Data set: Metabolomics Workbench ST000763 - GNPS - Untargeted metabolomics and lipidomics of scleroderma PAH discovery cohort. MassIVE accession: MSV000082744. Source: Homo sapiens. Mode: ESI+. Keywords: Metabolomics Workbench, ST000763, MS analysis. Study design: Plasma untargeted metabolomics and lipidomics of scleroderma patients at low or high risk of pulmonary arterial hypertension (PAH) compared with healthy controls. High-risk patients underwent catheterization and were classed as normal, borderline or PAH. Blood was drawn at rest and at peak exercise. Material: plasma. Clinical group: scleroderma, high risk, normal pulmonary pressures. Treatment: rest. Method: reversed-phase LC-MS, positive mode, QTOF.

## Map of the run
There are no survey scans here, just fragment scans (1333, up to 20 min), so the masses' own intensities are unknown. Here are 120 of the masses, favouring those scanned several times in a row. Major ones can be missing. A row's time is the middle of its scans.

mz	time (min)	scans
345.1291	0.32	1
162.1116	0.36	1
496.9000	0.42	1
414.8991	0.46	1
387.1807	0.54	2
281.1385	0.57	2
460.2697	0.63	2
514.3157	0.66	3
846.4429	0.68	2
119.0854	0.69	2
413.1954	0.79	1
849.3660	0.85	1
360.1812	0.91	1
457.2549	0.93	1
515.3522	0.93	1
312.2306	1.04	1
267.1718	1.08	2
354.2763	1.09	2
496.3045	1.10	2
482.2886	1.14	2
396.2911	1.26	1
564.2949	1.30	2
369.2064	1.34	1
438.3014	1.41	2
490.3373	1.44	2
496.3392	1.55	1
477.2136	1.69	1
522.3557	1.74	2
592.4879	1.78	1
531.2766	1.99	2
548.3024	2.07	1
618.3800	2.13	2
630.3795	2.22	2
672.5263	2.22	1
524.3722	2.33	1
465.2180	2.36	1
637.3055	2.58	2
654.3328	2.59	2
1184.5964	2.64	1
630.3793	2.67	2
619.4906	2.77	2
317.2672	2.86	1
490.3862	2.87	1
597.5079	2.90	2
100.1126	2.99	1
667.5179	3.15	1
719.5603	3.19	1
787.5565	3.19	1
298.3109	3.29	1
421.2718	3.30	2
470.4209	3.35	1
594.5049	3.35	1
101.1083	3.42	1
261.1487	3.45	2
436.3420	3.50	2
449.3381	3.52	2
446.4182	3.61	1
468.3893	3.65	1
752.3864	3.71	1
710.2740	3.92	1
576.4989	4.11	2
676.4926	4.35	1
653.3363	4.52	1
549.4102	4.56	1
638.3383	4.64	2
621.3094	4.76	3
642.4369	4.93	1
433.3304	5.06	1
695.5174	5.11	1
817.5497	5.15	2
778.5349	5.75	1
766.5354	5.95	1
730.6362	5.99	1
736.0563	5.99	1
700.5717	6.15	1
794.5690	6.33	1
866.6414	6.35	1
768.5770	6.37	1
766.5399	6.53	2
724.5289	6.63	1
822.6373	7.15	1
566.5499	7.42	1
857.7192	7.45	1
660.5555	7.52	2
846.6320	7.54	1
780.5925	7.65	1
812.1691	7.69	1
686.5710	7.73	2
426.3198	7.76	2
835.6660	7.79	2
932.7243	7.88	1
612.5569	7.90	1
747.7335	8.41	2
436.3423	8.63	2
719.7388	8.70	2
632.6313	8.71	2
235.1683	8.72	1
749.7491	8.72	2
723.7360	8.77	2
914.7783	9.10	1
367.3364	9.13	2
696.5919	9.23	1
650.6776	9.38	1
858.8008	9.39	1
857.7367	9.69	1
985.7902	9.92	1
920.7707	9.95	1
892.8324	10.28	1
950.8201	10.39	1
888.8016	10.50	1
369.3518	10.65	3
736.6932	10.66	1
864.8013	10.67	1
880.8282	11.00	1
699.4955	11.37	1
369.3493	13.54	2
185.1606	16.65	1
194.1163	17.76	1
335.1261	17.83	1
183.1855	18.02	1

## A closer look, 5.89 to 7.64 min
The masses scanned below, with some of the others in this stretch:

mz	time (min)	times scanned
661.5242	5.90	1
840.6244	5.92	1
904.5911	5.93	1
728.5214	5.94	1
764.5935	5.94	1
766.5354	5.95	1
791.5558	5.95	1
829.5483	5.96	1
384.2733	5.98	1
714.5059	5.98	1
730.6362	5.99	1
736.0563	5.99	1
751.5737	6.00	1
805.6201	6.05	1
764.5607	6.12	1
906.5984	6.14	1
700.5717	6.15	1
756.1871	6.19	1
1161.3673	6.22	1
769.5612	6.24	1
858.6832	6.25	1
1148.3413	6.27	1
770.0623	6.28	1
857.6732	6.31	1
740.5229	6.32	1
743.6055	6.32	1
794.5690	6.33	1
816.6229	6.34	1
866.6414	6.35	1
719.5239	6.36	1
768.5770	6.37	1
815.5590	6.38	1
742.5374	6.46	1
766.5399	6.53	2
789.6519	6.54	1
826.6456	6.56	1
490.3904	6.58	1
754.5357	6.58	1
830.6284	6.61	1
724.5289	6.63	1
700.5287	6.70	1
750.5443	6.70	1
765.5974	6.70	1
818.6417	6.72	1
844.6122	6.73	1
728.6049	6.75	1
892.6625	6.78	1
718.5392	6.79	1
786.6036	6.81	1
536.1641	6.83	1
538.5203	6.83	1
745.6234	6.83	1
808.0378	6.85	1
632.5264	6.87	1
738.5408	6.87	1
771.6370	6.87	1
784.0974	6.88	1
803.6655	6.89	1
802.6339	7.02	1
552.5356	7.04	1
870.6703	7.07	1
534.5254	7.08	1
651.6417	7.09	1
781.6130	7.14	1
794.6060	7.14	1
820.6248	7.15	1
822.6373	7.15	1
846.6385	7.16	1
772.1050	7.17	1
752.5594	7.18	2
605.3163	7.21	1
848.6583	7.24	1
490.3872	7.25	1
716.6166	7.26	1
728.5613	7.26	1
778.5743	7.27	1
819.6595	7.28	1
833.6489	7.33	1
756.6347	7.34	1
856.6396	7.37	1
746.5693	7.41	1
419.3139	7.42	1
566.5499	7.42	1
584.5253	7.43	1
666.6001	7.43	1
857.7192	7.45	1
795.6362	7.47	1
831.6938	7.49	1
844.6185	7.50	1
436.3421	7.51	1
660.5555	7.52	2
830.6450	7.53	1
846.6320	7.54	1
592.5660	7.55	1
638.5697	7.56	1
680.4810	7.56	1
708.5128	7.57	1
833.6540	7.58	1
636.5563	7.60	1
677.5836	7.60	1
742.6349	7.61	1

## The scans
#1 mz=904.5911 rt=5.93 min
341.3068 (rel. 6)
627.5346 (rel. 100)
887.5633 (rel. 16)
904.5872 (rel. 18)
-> Ion C47H87NO13P+, likely [M+NH4]+ of C47H83O13P; structure open. Likely class: Glycerophospholipids.

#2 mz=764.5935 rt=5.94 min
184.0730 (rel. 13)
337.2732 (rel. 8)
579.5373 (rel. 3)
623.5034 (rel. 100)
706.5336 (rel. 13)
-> Best ion formula, uncertain: C45H83NO6P+. This ion alone may not settle the call.

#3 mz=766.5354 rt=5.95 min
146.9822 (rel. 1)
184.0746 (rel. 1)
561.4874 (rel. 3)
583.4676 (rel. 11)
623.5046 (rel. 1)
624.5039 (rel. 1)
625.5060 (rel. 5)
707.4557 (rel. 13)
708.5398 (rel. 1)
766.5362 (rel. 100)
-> The ion is C41H78NNaO8P+.

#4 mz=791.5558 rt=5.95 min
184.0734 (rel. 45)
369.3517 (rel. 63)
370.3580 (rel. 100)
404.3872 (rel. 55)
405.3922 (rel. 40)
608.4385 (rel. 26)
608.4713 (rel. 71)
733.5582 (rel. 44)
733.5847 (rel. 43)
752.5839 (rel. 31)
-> Tentatively the lipid PS 35:2 (C41H76NO10P, [M+NH4]+).

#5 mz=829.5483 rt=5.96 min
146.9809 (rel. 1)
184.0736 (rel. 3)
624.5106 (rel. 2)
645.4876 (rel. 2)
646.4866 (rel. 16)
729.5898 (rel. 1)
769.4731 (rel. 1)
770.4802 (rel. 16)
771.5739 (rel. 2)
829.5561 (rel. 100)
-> Neutral losses: C3H9N to 770.4802. Best ion formula, uncertain: C47H78N2O8P+. This ion alone may not settle the call.

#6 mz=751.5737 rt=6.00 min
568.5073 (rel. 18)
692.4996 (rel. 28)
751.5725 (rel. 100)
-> [M+Na]+ of SM 36:2;O2, C41H81N2O6P.

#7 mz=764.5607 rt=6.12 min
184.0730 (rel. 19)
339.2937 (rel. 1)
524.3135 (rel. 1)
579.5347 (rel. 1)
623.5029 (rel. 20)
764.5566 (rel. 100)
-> [M+H]+ of PC O-36:6, C44H78NO7P (rule-based lipid annotation).

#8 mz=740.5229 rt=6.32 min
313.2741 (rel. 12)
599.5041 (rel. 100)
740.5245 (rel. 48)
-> The ion is C41H75NO8P+.

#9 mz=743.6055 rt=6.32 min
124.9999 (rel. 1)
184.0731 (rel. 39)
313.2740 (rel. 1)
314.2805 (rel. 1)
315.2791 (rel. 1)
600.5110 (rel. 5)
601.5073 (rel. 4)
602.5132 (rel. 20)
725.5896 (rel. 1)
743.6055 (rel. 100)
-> Peaks explained: 601.5073 C34H70N2O4P+, 600.5110 C35H71NO4P+, 184.0731 C5H15NO4P+. Fragments are those of a sphingomyelin. Mass fits SM 37:2;O2, C42H83N2O6P, as [M+H]+.

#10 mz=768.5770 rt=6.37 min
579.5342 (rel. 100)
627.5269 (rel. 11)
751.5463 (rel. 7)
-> Level 3: PG 34:0 | C40H79O10P | [M+NH4]+.

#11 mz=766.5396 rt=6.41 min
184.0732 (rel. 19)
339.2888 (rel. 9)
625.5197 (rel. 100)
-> Assigned product ions: 339.2888 C21H39O3+, 184.0732 C5H15NO4P+. The ion is C43H77NO8P+. Likely class: Glycerophospholipids.

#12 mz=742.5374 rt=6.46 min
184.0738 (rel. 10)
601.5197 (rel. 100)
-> Neutral losses: C2H8NO4P to 601.5197. Best ion formula, uncertain: C41H77NO8P+. Likely class: Glycerophospholipids.

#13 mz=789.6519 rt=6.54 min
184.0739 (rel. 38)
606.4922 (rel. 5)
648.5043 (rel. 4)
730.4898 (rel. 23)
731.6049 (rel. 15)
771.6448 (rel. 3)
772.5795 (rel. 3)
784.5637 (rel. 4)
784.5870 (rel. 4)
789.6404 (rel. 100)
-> Best ion formula, uncertain: C44H90N2O7P+. A better scan would help confirm this.

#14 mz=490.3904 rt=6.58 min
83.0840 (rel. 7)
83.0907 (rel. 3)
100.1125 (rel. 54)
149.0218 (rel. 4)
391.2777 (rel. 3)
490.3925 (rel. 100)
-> Ion C30H52NO4+, likely [M+H]+ of C30H51NO4; structure open. Likely class: Steroids and steroid derivatives. A better scan would help confirm this.

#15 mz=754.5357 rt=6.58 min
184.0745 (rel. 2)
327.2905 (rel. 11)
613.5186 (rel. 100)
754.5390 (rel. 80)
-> Assigned product ions: 613.5186 C40H69O4+, 327.2905 C20H39O3+. Lipid: PE 37:4 (C42H76NO8P, [M+H]+).

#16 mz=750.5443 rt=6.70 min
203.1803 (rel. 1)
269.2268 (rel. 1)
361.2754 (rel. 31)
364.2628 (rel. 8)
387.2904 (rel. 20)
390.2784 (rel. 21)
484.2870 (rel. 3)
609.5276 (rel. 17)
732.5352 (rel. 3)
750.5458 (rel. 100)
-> Ion C43H77NO7P+, likely [M+H]+ of C43H76NO7P; structure open. Likely class: Glycerophospholipids.

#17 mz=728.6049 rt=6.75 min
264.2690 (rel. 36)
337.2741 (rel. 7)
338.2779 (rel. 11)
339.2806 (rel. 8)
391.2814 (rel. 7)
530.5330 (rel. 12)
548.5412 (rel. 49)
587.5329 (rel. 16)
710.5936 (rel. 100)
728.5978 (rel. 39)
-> Fragment formulas: 710.5936 C42H80NO7+, 548.5412 C36H70NO2+. Fragments are those of a hexosylceramide. Mass fits HexCer 18:1;O2/18:0, C42H81NO8, as [M+H]+.

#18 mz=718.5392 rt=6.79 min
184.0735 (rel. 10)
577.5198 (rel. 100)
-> Assigned product ions: 577.5198 C37H69O4+, 184.0735 C5H15NO4P+. The ion is C39H77NO8P+.

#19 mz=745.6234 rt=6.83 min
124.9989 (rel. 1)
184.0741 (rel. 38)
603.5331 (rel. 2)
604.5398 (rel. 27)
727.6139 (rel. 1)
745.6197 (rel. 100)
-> Fragments are those of a sphingomyelin. Mass fits SM 37:1;O2, C42H85N2O6P, as [M+H]+. Only the total of carbons and double bonds is known.

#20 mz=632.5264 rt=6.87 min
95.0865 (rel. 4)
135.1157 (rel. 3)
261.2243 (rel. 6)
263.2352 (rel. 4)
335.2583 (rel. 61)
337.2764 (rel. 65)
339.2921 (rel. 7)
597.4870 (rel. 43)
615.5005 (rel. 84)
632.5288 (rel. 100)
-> Ion C39H70NO5+, likely [M+NH4]+ of C39H66O5; structure open. Likely class: Glycerolipids.

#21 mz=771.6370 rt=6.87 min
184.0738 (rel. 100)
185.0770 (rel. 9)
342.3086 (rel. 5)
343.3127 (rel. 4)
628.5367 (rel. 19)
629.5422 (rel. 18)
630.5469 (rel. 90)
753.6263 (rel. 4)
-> Lipid: SM 39:2;O2 (C44H87N2O6P, [M+H]+). Sum composition; the individual chains are not resolved.

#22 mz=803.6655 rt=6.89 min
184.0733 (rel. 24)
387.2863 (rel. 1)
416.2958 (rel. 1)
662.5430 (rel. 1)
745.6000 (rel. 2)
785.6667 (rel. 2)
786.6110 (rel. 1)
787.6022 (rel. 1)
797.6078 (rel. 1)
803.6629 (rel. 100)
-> Tentatively the lipid SM 40:1;O3 (C45H91N2O7P, [M+H]+).

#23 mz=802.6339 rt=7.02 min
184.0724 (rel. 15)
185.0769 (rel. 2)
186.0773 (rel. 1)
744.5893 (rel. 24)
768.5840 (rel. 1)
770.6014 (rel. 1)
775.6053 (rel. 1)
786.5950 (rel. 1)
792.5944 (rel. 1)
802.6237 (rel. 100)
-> Level 3: PC 37:1 | C45H88NO8P | [M+H]+. Only the total of carbons and double bonds is known.

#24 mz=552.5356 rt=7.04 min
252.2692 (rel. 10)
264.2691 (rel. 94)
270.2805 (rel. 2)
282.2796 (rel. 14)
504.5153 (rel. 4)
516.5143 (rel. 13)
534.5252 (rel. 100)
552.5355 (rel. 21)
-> Fragments: 534.5252 C35H68NO2+, 516.5143 C35H66NO+, 282.2796 C18H36NO+, 264.2691 C18H34N+, 252.2692 C17H34N+. Cer 18:1;O2/17:0, C35H69NO3, [M+H]+; ceramide by its class-specific fragments.

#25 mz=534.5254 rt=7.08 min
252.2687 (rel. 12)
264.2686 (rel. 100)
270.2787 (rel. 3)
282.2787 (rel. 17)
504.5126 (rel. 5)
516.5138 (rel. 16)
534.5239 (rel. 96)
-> Appears at about the same time as scan 24, and together they fit one molecule, C35H69NO3, as [M+H]+ there and [M+H-H2O]+ here. That would make the ion C35H68NO2+.

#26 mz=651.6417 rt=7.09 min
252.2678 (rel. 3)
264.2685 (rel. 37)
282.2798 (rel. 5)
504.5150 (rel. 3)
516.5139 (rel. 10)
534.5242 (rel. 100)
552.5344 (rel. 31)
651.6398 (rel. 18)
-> Fragment formulas: 552.5344 C35H70NO3+, 534.5242 C35H68NO2+, 282.2798 C18H36NO+, 264.2685 C18H34N+. [M+NH4]+ of Cer 41:2;O2, C41H79NO3.

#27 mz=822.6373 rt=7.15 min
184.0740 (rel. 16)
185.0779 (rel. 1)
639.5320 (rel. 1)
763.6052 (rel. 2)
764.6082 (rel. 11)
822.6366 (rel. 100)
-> Fragments: 763.6052 C46H84O6P+, 184.0740 C5H15NO4P+. ether phosphatidylcholine; PC O-40:5; C48H88NO7P; [M+H]+.

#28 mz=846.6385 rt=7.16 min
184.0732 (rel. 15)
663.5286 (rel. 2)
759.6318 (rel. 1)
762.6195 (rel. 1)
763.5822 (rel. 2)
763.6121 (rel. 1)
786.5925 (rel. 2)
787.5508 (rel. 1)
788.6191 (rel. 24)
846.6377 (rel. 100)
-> Level 3: PC O-42:7 | C50H88NO7P | [M+H]+.

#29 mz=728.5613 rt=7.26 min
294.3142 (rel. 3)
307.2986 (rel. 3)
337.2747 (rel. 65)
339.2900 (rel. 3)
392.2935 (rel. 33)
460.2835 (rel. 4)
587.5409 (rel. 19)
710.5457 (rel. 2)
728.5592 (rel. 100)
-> Neutral losses: C2H8NO4P to 587.5409. Tentatively the lipid PE O-36:3 (C41H78NO7P, [M+H]+).

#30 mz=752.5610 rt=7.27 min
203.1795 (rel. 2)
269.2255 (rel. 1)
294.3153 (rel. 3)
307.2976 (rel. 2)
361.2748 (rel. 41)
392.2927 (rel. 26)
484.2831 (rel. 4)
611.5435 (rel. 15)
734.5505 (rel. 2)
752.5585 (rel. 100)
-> [M+H]+ of PE O-38:5, C43H78NO7P.

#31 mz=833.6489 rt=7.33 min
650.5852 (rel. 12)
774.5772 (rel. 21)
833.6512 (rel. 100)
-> [M+Na]+ of SM 42:3;O2, C47H91N2O6P.

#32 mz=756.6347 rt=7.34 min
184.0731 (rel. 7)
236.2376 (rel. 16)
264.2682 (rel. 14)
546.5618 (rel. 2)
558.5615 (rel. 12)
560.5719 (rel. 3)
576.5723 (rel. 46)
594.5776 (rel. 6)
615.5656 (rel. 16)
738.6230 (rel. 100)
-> Peaks explained: 738.6230 C44H84NO7+, 576.5723 C38H74NO2+. Ion C44H86NO8+, likely [M+H]+ of C44H85NO8; structure open. Likely class: Sphingolipids.

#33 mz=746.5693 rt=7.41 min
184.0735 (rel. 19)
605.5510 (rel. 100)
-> Neutral losses: C2H8NO4P to 605.5510. Assigned product ions: 605.5510 C39H73O4+, 184.0735 C5H15NO4P+. The ion is C41H81NO8P+. Likely class: Glycerophospholipids.

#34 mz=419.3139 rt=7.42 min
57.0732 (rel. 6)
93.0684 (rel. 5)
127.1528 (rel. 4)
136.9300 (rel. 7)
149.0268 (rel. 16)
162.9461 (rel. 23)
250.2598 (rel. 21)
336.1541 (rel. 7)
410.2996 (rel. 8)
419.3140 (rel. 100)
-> Best ion formula, uncertain: C26H43O4+. A better scan would help confirm this.

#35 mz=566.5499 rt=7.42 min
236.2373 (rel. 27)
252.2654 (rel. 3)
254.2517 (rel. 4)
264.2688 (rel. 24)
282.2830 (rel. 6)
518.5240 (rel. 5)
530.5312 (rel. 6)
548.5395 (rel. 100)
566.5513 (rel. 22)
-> The ion is C36H72NO3+. Likely class: Sphingolipids.

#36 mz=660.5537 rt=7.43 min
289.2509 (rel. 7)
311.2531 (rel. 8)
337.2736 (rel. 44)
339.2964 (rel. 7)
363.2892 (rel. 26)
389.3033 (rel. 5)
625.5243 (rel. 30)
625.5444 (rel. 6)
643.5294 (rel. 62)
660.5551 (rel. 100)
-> The fragments point to diacylglycerol: DG 18:2_20:3, C41H70O5, [M+NH4]+.

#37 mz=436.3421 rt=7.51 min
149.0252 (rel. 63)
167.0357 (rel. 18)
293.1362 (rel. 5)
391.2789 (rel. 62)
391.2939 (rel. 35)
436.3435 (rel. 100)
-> The ion is C26H46NO4+. A better scan would help confirm this.

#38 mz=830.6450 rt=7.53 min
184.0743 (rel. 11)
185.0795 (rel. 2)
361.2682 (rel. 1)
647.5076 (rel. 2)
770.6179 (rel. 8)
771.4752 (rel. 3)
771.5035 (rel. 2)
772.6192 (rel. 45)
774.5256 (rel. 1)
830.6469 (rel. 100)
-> Probably HexCer 42:3;O2, C48H89NO8, as [M+Na]+. This ion alone may not settle the call.

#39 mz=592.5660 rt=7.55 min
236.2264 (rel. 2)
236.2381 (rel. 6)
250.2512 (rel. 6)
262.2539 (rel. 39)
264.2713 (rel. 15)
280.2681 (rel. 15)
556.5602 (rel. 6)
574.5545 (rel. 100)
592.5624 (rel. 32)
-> Neutral losses: H2O to 574.5545. Tentatively the lipid Cer 38:2;O2 (C38H73NO3, [M+H]+).

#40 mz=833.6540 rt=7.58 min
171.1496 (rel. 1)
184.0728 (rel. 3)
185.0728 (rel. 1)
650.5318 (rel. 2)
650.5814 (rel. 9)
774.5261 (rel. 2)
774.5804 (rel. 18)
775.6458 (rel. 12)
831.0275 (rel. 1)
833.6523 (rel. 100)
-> Assigned product ions: 774.5804 C44H82NNaO6P+, 171.1496 C9H19N2O+. [M+Na]+ of SM 42:3;O2, C47H91N2O6P.

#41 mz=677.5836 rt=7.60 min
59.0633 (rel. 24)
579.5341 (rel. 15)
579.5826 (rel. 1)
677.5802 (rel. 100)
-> The ion is C41H77N2O5+. This ion alone may not settle the call.

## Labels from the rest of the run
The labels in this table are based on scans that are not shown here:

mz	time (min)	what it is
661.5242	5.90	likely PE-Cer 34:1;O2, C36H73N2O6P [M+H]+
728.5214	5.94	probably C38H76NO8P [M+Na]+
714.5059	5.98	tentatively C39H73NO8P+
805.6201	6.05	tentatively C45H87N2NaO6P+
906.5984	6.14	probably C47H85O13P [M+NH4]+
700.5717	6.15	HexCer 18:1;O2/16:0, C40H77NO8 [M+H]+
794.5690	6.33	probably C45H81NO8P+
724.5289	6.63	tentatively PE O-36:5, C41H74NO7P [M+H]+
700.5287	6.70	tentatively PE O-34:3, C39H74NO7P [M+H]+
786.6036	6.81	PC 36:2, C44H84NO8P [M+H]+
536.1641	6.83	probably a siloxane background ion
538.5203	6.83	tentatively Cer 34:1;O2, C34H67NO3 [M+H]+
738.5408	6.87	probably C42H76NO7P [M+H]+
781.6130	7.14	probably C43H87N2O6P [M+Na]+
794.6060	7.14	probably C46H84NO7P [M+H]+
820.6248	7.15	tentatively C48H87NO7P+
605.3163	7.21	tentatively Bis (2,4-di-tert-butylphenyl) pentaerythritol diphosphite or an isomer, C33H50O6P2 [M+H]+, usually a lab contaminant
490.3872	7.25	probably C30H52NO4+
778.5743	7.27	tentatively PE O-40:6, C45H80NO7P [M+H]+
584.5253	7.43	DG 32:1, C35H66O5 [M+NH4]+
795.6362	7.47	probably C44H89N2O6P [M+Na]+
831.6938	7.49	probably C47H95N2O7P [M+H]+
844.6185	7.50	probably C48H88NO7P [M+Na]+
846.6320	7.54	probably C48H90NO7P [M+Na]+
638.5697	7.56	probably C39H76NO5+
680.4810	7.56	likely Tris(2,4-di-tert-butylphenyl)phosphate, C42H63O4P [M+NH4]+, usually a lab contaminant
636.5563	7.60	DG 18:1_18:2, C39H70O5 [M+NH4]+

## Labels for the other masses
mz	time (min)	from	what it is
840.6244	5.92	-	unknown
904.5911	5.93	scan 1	probably C47H83O13P [M+NH4]+
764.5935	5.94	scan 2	tentatively C45H83NO6P+
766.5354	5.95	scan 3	probably C41H78NNaO8P+
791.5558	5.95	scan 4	tentatively PS 35:2, C41H76NO10P [M+NH4]+
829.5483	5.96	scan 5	tentatively C47H78N2O8P+
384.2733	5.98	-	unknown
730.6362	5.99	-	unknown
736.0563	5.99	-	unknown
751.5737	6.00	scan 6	SM 36:2;O2, C41H81N2O6P [M+Na]+
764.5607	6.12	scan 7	PC O-36:6, C44H78NO7P [M+H]+
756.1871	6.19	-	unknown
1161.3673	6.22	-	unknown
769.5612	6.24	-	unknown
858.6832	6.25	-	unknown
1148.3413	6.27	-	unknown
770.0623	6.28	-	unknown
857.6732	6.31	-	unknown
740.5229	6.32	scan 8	C41H75NO8P+
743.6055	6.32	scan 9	SM 37:2;O2, C42H83N2O6P [M+H]+
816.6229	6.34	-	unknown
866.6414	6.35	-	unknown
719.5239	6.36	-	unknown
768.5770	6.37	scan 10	PG 34:0 or its isomer BMP, C40H79O10P [M+NH4]+
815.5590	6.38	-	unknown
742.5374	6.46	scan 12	tentatively C41H77NO8P+
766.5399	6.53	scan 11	C43H77NO8P+
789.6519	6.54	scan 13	tentatively C44H90N2O7P+
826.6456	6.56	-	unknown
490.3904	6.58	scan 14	probably C30H51NO4 [M+H]+
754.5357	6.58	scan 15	PE 37:4, C42H76NO8P [M+H]+
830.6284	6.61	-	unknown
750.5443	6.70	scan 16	probably C43H76NO7P [M+H]+
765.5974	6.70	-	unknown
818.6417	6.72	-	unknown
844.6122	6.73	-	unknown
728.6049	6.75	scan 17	HexCer 18:1;O2/18:0, C42H81NO8 [M+H]+
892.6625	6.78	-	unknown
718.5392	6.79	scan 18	C39H77NO8P+
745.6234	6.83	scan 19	SM 37:1;O2, C42H85N2O6P [M+H]+
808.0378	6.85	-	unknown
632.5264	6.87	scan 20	probably C39H66O5 [M+NH4]+
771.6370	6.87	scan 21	SM 39:2;O2, C44H87N2O6P [M+H]+
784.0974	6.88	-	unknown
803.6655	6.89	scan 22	tentatively SM 40:1;O3, C45H91N2O7P [M+H]+
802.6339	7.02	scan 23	PC 37:1, C45H88NO8P [M+H]+
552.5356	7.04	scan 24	Cer 18:1;O2/17:0, C35H69NO3 [M+H]+
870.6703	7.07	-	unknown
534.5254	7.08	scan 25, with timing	probably [M+H-H2O]+ of the molecule that gives 552.5356 (Cer 18:1;O2/17:0)
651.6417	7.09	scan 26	Cer 41:2;O2, C41H79NO3 [M+NH4]+
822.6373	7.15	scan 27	PC O-40:5, C48H88NO7P [M+H]+
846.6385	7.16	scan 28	PC O-42:7, C50H88NO7P [M+H]+
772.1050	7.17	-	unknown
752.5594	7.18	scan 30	PE O-38:5, C43H78NO7P [M+H]+
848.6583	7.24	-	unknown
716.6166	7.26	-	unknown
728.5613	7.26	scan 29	tentatively PE O-36:3, C41H78NO7P [M+H]+
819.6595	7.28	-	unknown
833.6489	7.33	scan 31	SM 42:3;O2, C47H91N2O6P [M+Na]+
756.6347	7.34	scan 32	probably C44H85NO8 [M+H]+
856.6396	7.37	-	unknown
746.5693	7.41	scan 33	C41H81NO8P+
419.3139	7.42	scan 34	tentatively C26H43O4+
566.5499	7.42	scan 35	C36H72NO3+
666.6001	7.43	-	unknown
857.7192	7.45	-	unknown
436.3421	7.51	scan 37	probably C26H46NO4+
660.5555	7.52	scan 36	DG 18:2_20:3, C41H70O5 [M+NH4]+
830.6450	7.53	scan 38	likely HexCer 42:3;O2, C48H89NO8 [M+Na]+
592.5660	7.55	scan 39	tentatively Cer 38:2;O2, C38H73NO3 [M+H]+
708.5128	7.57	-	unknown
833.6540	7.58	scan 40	SM 42:3;O2, C47H91N2O6P [M+Na]+
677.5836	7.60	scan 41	probably C41H77N2O5+
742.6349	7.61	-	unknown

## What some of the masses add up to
- At 7.04 min, 2 masses probably come from one molecule, Cer 18:1;O2/17:0 (C35H69NO3): 552.5356 [M+H]+ and 534.5254 [M+H-H2O]+.